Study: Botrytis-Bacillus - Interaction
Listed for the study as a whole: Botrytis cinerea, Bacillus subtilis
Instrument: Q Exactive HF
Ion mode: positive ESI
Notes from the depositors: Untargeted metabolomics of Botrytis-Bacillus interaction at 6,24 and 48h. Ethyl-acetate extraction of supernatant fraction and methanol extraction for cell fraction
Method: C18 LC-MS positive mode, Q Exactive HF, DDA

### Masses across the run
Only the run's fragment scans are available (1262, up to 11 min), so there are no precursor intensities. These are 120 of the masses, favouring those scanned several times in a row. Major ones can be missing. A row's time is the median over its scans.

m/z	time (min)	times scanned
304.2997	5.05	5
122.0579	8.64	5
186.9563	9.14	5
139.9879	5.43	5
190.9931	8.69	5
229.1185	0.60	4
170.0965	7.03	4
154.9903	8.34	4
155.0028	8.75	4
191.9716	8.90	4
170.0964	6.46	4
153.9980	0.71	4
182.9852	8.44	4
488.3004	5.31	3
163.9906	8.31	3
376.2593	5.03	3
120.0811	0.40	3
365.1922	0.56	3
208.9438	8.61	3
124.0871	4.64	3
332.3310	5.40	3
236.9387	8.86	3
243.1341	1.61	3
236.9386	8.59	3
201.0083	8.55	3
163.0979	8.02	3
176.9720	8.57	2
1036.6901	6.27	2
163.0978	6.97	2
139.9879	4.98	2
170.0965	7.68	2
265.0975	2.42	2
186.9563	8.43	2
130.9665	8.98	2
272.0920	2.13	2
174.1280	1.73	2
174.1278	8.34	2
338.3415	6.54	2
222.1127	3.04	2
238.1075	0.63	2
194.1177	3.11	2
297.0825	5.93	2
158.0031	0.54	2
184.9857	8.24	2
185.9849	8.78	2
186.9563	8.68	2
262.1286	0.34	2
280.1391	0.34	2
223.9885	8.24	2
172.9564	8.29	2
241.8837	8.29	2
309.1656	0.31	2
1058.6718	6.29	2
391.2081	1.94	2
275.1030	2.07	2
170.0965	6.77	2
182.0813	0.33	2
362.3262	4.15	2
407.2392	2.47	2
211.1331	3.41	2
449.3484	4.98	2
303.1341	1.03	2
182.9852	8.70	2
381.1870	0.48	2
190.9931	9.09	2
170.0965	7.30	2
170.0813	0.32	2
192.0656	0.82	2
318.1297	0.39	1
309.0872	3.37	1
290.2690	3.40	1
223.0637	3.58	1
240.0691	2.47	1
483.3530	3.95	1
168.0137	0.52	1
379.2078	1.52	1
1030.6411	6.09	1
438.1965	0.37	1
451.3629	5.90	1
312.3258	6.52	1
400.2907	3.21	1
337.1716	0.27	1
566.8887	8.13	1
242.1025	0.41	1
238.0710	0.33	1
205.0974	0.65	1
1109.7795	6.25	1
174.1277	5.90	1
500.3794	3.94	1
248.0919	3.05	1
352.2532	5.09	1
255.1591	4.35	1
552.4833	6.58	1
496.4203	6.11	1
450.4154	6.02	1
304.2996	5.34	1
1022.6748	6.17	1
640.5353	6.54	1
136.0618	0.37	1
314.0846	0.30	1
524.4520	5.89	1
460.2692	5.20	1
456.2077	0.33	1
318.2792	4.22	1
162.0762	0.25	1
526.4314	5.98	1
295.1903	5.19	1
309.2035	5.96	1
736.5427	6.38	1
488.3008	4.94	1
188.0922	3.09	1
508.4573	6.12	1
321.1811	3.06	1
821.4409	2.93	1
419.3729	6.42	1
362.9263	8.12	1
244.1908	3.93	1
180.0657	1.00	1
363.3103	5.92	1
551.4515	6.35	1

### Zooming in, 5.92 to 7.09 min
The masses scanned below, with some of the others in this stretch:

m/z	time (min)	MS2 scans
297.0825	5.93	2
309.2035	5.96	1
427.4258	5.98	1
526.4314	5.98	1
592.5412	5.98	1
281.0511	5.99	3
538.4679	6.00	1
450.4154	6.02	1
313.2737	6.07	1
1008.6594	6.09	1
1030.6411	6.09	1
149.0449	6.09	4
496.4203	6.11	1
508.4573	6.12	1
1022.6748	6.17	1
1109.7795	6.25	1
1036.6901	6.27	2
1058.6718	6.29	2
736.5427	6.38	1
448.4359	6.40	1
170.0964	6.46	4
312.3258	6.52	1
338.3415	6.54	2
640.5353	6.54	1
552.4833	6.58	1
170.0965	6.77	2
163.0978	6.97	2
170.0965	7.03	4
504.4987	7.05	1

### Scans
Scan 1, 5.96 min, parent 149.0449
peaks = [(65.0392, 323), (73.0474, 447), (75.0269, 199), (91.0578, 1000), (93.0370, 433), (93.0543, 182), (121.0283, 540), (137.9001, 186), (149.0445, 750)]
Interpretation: By mass alone: 93.0543 C3H9O3+. No confident formula. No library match.

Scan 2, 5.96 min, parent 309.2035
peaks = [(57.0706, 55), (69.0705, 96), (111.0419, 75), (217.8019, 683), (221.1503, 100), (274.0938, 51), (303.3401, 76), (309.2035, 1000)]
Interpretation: Ion formula probably C16H30NaO4+.

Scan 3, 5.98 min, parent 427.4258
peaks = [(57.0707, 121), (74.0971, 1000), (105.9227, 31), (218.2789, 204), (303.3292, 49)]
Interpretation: By mass alone: 74.0971 C4H12N+. Formula candidates: C26H55N2O2+, score 0.26. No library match.

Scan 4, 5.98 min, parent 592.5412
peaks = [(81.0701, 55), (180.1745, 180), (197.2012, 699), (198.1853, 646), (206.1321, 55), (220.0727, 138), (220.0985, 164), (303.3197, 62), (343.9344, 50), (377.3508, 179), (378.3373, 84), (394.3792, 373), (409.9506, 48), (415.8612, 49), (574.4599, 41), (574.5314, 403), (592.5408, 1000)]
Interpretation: Tentatively 1,14,27-triazacyclononatriacontane-2,15,28-trione, O=C1CCCCCCCCCCCNC(=O)CCCCCCCCCCCNC(=O)CCCCCCCCCCCN1 (C36H69N3O3, [M+H]+). Confidence 0.53.
Fragment ions:
- 81.0701 C6H9+
- 180.1745 C12H22N+
- 197.2012 C12H25N2+
- 198.1853 C12H24NO+
- 378.3373 C24H44NO2+
- 394.3792 C24H48N3O+
- 574.5314 C36H68N3O2+
- 592.5408 C36H70N3O3+ precursor
Structure candidates for C36H69N3O3 [M+H]+, most likely first:
- 1,14,27-triazacyclononatriacontane-2,15,28-trione, O=C1CCCCCCCCCCCNC(=O)CCCCCCCCCCCNC(=O)CCCCCCCCCCCN1 (53%)
- other (47%)

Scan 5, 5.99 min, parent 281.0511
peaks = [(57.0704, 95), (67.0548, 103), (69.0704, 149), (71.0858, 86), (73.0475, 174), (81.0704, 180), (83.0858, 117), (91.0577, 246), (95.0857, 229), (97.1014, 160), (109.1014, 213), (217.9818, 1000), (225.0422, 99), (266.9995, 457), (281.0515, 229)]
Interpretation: Reads as siloxane background ion. Confidence 0.95.

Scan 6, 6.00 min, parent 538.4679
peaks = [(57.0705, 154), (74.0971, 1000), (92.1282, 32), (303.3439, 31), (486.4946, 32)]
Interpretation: By mass alone: 74.0971 C4H12N+, 57.0705 C4H9+. No confident formula. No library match.

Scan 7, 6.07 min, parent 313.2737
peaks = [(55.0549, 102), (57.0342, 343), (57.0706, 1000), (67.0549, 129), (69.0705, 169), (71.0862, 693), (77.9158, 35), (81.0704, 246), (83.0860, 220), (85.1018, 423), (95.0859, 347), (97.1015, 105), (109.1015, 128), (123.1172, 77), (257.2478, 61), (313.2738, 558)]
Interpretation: Probably MG 16:0, C19H38O4, as [M+H-H2O]+. Confidence 0.84.
Fragment ions:
- 55.0549 C4H7+
- 57.0342 C3H5O+
- 57.0706 C4H9+
- 67.0549 C5H7+
- 69.0705 C5H9+
- 71.0862 C5H11+
- 81.0704 C6H9+
- 83.0860 C6H11+
- 85.1018 C6H13+
- 95.0859 C7H11+
- 97.1015 C7H13+
- 109.1015 C8H13+
- 123.1172 C9H15+
- 257.2478 C16H33O2+
- 313.2738 C19H37O3+ precursor

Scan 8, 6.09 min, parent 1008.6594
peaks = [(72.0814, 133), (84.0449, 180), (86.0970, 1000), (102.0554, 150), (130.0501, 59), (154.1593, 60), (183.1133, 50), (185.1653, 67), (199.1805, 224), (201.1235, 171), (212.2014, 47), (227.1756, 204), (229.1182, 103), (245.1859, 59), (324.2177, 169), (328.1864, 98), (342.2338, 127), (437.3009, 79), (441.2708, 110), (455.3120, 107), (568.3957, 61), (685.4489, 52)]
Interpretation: C51H90N7O13+; most likely C51H89N7O13 as [M+H]+. No structure assigned. Confidence 0.99.
Fragment ions:
- 72.0814 C4H10N+
- 84.0449 C4H6NO+
- 86.0970 C5H12N+
- 102.0554 C4H8NO2+
- 130.0501 C5H8NO3+
- 154.1593 C10H20N+
- 183.1133 C9H15N2O2+
- 185.1653 C10H21N2O+
- 199.1805 C11H23N2O+
- 201.1235 C9H17N2O3+
- 212.2014 C13H26NO+
- 227.1756 C12H23N2O2+
- 229.1182 C10H17N2O4+
- 245.1859 C12H25N2O3+
- 324.2177 C18H30NO4+
- 455.3120 C24H43N2O6+
- 685.4489 C32H65N2O13+

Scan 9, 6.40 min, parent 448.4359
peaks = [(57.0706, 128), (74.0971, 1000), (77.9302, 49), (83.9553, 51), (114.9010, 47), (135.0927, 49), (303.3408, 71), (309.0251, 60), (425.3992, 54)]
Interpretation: By mass alone: 74.0971 C4H12N+, 57.0706 C4H9+. No confident formula. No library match.

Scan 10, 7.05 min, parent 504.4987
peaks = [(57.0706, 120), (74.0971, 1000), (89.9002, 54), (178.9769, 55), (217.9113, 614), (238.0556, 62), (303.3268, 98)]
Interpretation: By mass alone: 74.0971 C4H12N+, 57.0706 C4H9+. No confident formula. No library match.

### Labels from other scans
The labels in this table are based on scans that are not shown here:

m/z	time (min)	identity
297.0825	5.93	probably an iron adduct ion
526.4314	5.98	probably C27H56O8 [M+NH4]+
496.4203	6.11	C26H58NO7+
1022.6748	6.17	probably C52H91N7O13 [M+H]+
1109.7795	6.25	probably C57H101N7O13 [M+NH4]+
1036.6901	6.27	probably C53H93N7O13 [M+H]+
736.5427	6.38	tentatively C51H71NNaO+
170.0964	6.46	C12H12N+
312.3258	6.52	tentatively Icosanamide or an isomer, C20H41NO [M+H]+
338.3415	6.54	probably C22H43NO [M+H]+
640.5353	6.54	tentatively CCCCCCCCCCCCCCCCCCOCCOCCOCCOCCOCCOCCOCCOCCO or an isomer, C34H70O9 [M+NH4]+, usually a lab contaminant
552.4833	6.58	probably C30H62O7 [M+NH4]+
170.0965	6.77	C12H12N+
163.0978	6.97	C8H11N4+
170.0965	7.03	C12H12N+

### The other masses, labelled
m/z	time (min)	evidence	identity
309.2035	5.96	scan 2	tentatively C16H30NaO4+
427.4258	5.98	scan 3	not assigned
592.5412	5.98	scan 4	tentatively 1,14,27-triazacyclononatriacontane-2,15,28-trione, C36H69N3O3 [M+H]+, usually a lab contaminant
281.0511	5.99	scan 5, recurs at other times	probably a siloxane background ion (perhaps background, or a peak's tail)
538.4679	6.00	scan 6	not assigned
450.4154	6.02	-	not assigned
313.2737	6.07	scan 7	likely MG 16:0, C19H38O4 [M+H-H2O]+
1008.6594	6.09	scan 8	probably C51H89N7O13 [M+H]+
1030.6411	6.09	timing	probably [M+Na]+ of the molecule that gives 1008.6594 (C51H89N7O13)
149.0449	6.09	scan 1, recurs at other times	not assigned (perhaps background, or a peak's tail)
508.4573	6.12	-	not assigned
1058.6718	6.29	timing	probably [M+Na]+ of the molecule that gives 1036.6901 (C53H93N7O13)
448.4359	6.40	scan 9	not assigned
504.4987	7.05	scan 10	not assigned

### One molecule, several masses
- At 6.09 min, 2 masses probably come from one molecule, C51H89N7O13: 1008.6594 [M+H]+ and 1030.6411 [M+Na]+.
- At 6.27 min, 2 masses probably come from one molecule, C53H93N7O13: 1036.6901 [M+H]+ and 1058.6718 [M+Na]+.